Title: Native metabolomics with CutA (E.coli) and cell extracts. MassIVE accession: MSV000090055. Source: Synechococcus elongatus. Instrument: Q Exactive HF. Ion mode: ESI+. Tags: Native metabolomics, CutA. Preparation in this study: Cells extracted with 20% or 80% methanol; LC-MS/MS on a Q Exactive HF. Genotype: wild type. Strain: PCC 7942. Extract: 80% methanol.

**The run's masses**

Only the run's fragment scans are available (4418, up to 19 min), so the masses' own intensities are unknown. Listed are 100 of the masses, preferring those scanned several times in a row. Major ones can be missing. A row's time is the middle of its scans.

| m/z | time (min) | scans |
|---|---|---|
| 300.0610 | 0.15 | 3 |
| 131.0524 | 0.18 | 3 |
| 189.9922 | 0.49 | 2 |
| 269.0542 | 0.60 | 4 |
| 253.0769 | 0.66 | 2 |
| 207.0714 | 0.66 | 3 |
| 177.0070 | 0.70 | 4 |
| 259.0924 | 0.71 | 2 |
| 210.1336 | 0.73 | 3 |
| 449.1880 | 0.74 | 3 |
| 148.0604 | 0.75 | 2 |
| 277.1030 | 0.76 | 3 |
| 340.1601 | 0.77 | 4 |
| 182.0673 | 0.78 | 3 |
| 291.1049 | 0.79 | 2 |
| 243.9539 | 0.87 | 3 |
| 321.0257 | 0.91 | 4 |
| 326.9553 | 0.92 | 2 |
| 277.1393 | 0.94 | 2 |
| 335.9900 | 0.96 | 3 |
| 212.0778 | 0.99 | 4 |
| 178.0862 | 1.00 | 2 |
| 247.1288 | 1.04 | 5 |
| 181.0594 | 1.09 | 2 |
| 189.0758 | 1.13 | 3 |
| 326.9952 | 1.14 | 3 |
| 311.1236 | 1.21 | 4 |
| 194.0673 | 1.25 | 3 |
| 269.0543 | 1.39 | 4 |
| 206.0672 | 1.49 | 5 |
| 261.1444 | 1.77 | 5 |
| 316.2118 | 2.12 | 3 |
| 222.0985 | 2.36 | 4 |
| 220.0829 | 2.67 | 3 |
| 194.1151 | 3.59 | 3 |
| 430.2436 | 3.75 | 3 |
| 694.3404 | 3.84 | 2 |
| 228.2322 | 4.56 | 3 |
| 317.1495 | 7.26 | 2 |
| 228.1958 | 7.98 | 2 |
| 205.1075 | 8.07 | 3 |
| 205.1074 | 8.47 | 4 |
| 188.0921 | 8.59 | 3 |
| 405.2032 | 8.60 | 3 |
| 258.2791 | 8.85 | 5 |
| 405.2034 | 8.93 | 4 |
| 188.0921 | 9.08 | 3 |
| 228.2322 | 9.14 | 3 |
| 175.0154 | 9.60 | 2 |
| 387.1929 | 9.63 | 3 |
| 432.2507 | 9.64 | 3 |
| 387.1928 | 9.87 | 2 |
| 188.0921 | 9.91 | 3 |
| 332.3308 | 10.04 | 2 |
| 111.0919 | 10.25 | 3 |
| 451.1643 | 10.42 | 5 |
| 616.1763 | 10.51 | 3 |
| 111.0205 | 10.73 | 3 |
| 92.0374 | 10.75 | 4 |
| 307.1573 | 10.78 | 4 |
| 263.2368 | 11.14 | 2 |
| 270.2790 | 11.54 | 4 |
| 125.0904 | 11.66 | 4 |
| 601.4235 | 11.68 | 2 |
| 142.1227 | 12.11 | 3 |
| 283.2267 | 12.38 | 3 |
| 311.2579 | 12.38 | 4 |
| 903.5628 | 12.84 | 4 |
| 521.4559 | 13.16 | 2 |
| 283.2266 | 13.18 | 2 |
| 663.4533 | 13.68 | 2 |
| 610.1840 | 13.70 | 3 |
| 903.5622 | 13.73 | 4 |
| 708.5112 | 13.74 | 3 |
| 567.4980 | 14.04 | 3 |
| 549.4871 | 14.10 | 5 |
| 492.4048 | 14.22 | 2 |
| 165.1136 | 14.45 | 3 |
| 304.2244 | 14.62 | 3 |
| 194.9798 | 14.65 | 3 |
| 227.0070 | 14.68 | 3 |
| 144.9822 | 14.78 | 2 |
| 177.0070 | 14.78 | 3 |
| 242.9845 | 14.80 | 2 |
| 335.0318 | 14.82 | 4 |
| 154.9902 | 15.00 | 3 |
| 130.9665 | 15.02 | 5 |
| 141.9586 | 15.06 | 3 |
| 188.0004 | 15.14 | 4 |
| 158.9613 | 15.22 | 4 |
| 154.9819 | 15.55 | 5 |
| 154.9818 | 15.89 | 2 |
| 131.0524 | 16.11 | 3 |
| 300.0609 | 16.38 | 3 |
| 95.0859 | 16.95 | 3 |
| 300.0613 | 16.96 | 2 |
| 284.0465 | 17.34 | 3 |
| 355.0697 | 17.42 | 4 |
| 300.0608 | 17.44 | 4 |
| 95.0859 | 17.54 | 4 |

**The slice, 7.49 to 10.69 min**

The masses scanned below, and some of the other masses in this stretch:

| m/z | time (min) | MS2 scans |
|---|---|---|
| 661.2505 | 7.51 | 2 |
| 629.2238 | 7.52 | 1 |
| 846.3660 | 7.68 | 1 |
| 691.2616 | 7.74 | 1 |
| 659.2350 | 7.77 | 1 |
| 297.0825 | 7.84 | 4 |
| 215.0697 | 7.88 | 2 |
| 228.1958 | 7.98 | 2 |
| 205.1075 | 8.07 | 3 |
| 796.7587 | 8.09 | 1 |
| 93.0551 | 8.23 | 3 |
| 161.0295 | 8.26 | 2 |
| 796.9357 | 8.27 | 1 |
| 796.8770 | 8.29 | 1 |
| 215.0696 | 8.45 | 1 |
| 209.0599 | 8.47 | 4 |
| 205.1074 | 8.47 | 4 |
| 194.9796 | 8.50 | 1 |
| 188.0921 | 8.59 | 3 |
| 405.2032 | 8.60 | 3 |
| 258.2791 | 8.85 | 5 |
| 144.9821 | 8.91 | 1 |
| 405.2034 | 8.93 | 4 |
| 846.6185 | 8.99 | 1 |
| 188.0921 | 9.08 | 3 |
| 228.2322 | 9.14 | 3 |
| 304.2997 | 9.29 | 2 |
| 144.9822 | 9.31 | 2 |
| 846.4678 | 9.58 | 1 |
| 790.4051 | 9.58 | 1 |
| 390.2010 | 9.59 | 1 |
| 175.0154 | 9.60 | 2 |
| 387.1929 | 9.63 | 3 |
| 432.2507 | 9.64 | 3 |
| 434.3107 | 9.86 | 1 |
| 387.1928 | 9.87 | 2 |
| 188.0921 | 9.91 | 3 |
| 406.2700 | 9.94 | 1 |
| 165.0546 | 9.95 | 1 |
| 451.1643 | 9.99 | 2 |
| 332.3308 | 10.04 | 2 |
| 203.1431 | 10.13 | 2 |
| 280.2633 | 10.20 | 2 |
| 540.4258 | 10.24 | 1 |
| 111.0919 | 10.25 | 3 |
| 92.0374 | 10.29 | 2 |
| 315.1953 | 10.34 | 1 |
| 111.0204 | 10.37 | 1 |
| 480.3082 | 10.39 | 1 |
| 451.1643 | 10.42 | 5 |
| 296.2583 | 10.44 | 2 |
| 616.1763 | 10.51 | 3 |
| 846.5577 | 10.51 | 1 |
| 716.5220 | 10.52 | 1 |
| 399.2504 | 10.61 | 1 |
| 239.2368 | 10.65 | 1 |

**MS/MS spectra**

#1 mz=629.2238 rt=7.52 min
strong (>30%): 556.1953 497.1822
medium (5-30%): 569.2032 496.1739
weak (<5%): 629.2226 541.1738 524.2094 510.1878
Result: Neutral losses: C2H4O2 to 569.2032, C5H8O4 to 497.1822. Ranked ion formulas (unconfirmed): C33H33N4O9+ 0.09.

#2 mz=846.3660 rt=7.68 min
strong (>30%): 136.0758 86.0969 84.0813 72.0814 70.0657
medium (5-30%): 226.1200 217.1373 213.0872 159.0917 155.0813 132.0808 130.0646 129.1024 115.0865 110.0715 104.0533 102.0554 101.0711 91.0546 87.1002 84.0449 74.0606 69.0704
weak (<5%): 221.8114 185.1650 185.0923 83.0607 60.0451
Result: Small ions: 159.0917 C10H11N2+, 136.0758 C8H10NO+, 132.0808 C9H10N+, 129.1024 C6H13N2O+, 115.0865 C5H11N2O+, 110.0715 C5H8N3+, 102.0554 C4H8NO2+, 101.0711 C4H9N2O+, 91.0546 C7H7+, 86.0969 C5H12N+, 84.0813 C5H10N+, 84.0449 C4H6NO+, 74.0606 C3H8NO+, 72.0814 C4H10N+, 70.0657 C4H8N+, 69.0704 C5H9+. Commonly read as 159.0917 (tryptophan immonium), 136.0758 (tyrosine immonium), 110.0715 (histidine immonium), though other structures fit.

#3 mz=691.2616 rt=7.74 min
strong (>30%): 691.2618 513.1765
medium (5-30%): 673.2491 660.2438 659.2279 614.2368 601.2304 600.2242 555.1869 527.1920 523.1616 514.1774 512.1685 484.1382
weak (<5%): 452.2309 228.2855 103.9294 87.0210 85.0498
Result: Ranked ion formulas (unconfirmed): C32H40FN4O12+ 0.87. Top candidate: [M+H]+ of C32H39FN4O12. If C32H40FN4O12+: fragments: 555.1869 C29H31O11+, 527.1920 C28H31O10+, 484.1382 C20H23FN3O10+.

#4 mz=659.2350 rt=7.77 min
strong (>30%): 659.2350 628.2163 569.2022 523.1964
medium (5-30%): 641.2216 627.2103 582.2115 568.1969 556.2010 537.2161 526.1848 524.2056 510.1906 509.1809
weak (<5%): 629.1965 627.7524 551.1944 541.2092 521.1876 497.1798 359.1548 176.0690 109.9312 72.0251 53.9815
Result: Neutral losses: CH4O to 627.2103. Ranked ion formulas (unconfirmed): C34H35N4O10+ 0.25.

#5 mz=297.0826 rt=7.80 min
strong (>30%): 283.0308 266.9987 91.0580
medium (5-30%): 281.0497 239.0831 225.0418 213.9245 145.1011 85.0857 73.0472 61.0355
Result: Reads as iron adduct ion (FeC10H25O4S+). Confidence 0.68.

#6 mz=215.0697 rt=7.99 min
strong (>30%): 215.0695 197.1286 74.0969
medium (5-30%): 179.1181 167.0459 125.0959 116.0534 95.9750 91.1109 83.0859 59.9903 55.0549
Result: Small ions: 74.0969 C4H12N+.

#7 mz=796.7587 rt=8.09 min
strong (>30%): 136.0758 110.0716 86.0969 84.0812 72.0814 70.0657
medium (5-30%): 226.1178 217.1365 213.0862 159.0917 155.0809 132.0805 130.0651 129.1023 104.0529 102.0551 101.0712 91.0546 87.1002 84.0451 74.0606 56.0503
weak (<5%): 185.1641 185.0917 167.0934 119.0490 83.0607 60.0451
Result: Small ions: 159.0917 C10H11N2+, 136.0758 C8H10NO+, 130.0651 C9H8N+, 129.1023 C6H13N2O+, 110.0716 C5H8N3+, 102.0551 C4H8NO2+, 101.0712 C4H9N2O+, 91.0546 C7H7+, 86.0969 C5H12N+, 84.0812 C5H10N+, 84.0451 C4H6NO+, 74.0606 C3H8NO+, 72.0814 C4H10N+, 70.0657 C4H8N+. Commonly read as 159.0917 (tryptophan immonium), 136.0758 (tyrosine immonium), 110.0716 (histidine immonium), though other structures fit.

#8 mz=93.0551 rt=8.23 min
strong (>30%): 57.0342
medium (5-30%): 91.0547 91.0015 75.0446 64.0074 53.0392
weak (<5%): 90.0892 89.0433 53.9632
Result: Neutral losses: H2O to 75.0446, 2 H2O to 57.0342. Small ions: 75.0446 C3H7O2+.

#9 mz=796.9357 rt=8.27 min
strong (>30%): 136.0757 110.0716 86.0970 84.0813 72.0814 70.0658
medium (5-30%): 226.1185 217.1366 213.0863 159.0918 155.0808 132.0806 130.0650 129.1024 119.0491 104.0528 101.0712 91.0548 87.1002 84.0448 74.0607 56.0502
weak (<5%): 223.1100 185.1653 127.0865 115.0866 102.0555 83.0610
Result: Small ions: 159.0918 C10H11N2+, 136.0757 C8H10NO+, 130.0650 C9H8N+, 129.1024 C6H13N2O+, 119.0491 C8H7O+, 110.0716 C5H8N3+, 101.0712 C4H9N2O+, 91.0548 C7H7+, 86.0970 C5H12N+, 84.0813 C5H10N+, 84.0448 C4H6NO+, 72.0814 C4H10N+, 70.0658 C4H8N+. Commonly read as 159.0918 (tryptophan immonium), 136.0757 (tyrosine immonium), 110.0716 (histidine immonium), though other structures fit.

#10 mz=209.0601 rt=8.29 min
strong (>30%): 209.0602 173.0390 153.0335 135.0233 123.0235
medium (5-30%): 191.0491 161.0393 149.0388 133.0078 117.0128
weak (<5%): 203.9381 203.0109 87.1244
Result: Neutral losses: 2 H2O to 173.0390. Ranked ion formulas (unconfirmed): C14H9O2+ 0.87.

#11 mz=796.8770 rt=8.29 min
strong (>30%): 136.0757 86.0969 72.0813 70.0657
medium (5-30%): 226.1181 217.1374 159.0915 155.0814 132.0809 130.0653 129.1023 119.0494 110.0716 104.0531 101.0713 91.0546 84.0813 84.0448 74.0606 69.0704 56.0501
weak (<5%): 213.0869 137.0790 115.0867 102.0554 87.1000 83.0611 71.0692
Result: Small ions: 155.0814 C7H11N2O2+, 136.0757 C8H10NO+, 132.0809 C9H10N+, 130.0653 C9H8N+, 129.1023 C6H13N2O+, 110.0716 C5H8N3+, 101.0713 C4H9N2O+, 91.0546 C7H7+, 86.0969 C5H12N+, 84.0813 C5H10N+, 84.0448 C4H6NO+, 74.0606 C3H8NO+, 72.0813 C4H10N+, 70.0657 C4H8N+, 69.0704 C5H9+. Commonly read as 136.0757 (tyrosine immonium), 110.0716 (histidine immonium), 86.0969 (leucine or isoleucine immonium), though other structures fit.

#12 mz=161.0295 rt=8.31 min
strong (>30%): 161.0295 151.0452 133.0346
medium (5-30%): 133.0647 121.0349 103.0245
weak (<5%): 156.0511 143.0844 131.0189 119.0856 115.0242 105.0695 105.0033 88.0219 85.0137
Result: Neutral losses: CO to 133.0346.

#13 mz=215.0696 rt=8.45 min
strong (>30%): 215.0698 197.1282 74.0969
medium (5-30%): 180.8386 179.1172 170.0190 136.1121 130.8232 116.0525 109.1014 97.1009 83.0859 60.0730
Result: Small ions: 136.1121 C9H14N+, 74.0969 C4H12N+.

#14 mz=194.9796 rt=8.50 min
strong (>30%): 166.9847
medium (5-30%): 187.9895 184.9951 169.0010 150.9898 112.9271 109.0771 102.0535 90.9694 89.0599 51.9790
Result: Likely inorganic or metal-containing ion. Confidence 0.80.

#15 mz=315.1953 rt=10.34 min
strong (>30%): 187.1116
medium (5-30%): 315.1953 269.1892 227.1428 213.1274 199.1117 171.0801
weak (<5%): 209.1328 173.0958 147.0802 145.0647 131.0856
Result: [M+H]+, C20H26O3, CC(C)c1ccc2c(c1)C(=O)CC1C(C)(C(=O)O)CCCC21C, 1,4a-dimethyl-9-oxo-7-propan-2-yl-3,4,10,10a-tetrahydro-2H-phenanthrene-1-carboxylic acid [level 2].
Peak formulas, by exact mass: m/z 315.1953 precursor | m/z 227.1428 C16H19O+ (C4H8O2 lost) | m/z 213.1274 C15H17O+ | m/z 209.1328 C16H17+ | m/z 199.1117 C14H15O+ | m/z 187.1116 C13H15O+ | m/z 173.0958 C12H13O+ | m/z 171.0801 C12H11O+ | m/z 147.0802 C10H11O+ | m/z 145.0647 C10H9O+ | m/z 131.0856 C10H11+

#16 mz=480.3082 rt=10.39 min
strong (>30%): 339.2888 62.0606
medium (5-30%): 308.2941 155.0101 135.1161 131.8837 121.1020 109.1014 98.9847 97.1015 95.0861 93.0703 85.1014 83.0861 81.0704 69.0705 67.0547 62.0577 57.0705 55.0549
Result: Lipid: LPE 18:1 (C23H46NO7P, [M+H]+). Double-bond position and branching are not determined.
Peak formulas, by exact mass: m/z 155.0101 C3H8O5P+ | m/z 121.1020 C9H13+ | m/z 109.1014 C8H13+ | m/z 98.9847 H4O4P+ | m/z 97.1015 C7H13+ | m/z 95.0861 C7H11+ | m/z 93.0703 C7H9+ | m/z 85.1014 C6H13+ | m/z 83.0861 C6H11+ | m/z 81.0704 C6H9+ | m/z 69.0705 C5H9+ | m/z 67.0547 C5H7+ | m/z 62.0606 C2H8NO+ | m/z 57.0705 C4H9+ | m/z 55.0549 C4H7+

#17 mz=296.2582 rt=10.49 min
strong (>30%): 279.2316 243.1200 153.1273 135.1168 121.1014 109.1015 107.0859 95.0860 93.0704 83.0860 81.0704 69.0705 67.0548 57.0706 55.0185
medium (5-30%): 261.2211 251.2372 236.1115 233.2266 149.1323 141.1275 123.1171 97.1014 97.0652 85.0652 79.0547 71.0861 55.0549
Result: Composition C18H34NO2+; not identified further. Confidence 1.00.
Peak formulas, by exact mass: m/z 279.2316 C18H31O2+ (NH3 lost) | m/z 261.2211 C18H29O+ (H2O + NH3 lost) | m/z 251.2372 C17H31O+ (CH3NO lost) | m/z 233.2266 C17H29+ (CH5NO2 lost) | m/z 153.1273 C10H17O+ | m/z 149.1323 C11H17+ | m/z 141.1275 C9H17O+ | m/z 135.1168 C10H15+ | m/z 123.1171 C9H15+ | m/z 121.1014 C9H13+ | m/z 109.1015 C8H13+ | m/z 107.0859 C8H11+ | m/z 97.1014 C7H13+ | m/z 97.0652 C6H9O+ | m/z 95.0860 C7H11+ | m/z 93.0704 C7H9+ | m/z 85.0652 C5H9O+ | m/z 83.0860 C6H11+ | m/z 81.0704 C6H9+ | m/z 79.0547 C6H7+ | m/z 71.0861 C5H11+ | m/z 69.0705 C5H9+ | m/z 67.0548 C5H7+ | m/z 57.0706 C4H9+ | m/z 55.0549 C4H7+ | m/z 55.0185 C3H3O+

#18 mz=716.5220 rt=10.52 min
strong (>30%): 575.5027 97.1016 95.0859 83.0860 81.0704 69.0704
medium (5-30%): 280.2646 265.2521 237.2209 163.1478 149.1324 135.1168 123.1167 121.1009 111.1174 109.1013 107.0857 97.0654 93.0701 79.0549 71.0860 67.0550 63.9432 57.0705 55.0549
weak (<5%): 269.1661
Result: Lipid: PE 34:2 (C39H74NO8P, [M+H]+).
Peak formulas, by exact mass: m/z 280.2646 C18H34NO+ | m/z 163.1478 C12H19+ | m/z 149.1324 C11H17+ | m/z 135.1168 C10H15+ | m/z 123.1167 C9H15+ | m/z 121.1009 C9H13+ | m/z 111.1174 C8H15+ | m/z 109.1013 C8H13+ | m/z 107.0857 C8H11+ | m/z 97.1016 C7H13+ | m/z 97.0654 C6H9O+ | m/z 95.0859 C7H11+ | m/z 93.0701 C7H9+ | m/z 83.0860 C6H11+ | m/z 81.0704 C6H9+ | m/z 79.0549 C6H7+ | m/z 71.0860 C5H11+ | m/z 69.0704 C5H9+ | m/z 67.0550 C5H7+ | m/z 57.0705 C4H9+ | m/z 55.0549 C4H7+

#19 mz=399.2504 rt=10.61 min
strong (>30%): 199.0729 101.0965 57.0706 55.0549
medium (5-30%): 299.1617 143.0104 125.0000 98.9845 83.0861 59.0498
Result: [M+H]+ of Tri(butoxyethyl)phosphate (C18H39O7P); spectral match. CCCCOCCOP(=O)(OCCOCCCC)OCCOCCCC.
Peak formulas, by exact mass: m/z 299.1617 C12H28O6P+ | m/z 199.0729 C6H16O5P+ | m/z 143.0104 C2H8O5P+ | m/z 125.0000 C2H6O4P+ | m/z 101.0965 C6H13O+ | m/z 98.9845 H4O4P+ | m/z 83.0861 C6H11+ | m/z 59.0498 C3H7O+ | m/z 57.0706 C4H9+ | m/z 55.0549 C4H7+

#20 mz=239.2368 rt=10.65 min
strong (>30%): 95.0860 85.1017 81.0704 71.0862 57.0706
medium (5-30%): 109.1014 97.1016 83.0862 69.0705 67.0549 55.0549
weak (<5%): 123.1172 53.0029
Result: Composition C16H31O+; not identified further. Confidence 1.00.
Peak formulas, by exact mass: m/z 123.1172 C9H15+ | m/z 109.1014 C8H13+ | m/z 97.1016 C7H13+ | m/z 95.0860 C7H11+ | m/z 85.1017 C6H13+ | m/z 83.0862 C6H11+ | m/z 81.0704 C6H9+ | m/z 71.0862 C5H11+ | m/z 69.0705 C5H9+ | m/z 67.0549 C5H7+ | m/z 57.0706 C4H9+ | m/z 55.0549 C4H7+

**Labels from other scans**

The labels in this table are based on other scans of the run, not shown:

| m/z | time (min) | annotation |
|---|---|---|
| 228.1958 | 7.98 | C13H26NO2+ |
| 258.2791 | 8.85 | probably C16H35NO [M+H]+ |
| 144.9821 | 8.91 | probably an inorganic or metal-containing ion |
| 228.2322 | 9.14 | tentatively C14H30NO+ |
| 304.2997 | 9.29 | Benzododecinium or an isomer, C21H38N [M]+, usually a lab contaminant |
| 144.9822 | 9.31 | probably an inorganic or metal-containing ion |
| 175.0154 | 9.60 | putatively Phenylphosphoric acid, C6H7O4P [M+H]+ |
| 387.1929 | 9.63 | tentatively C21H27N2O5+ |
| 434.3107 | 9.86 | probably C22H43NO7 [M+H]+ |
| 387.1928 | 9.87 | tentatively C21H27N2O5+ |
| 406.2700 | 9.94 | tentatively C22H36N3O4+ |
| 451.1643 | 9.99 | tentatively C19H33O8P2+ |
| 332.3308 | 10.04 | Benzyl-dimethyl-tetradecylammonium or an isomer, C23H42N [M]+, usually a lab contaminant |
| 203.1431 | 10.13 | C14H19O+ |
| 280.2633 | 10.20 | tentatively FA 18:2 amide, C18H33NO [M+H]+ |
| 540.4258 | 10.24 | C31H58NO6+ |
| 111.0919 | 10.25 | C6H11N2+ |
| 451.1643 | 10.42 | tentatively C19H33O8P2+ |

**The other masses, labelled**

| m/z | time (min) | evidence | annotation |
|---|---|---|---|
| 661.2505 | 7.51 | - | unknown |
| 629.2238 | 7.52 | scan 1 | unknown |
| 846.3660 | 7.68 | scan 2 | unknown |
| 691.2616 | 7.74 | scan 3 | unknown |
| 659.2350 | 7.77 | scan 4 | unknown |
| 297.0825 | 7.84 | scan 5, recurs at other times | probably an iron adduct ion (perhaps background, or a peak's tail) |
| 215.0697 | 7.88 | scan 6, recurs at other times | unknown (perhaps background, or a peak's tail) |
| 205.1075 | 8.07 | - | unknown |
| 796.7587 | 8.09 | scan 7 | unknown |
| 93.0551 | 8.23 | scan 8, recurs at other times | unknown (perhaps background, or a peak's tail) |
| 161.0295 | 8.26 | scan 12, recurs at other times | unknown (perhaps background, or a peak's tail) |
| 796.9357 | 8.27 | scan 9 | unknown |
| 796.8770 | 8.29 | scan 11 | unknown |
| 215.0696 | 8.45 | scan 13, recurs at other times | unknown (perhaps background, or a peak's tail) |
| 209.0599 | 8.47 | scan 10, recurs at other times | unknown (perhaps background, or a peak's tail) |
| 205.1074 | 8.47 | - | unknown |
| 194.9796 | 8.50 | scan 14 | probably an inorganic or metal-containing ion |
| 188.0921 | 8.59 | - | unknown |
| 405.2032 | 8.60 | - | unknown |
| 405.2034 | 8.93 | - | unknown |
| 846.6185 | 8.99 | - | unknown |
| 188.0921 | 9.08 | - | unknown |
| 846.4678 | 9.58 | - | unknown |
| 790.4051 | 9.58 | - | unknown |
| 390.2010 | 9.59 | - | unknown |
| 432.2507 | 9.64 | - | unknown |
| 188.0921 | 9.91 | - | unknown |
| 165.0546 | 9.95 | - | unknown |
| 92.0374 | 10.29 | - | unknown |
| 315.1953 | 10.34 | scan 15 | putatively 1,4a-dimethyl-9-oxo-7-propan-2-yl-3,4,10,10a-tetrahydro-2H-phenanthrene-1-carboxylic acid, C20H26O3 [M+H]+ |
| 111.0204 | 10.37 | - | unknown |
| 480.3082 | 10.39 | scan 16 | LPE 18:1, C23H46NO7P [M+H]+ |
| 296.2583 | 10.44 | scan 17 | C18H34NO2+ |
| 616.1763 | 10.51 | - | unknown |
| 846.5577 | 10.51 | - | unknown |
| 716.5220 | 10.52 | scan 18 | PE 34:2, C39H74NO8P [M+H]+ |
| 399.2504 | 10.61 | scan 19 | putatively Tri(butoxyethyl)phosphate, C18H39O7P [M+H]+, usually a lab contaminant |
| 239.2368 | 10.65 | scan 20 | C16H31O+ |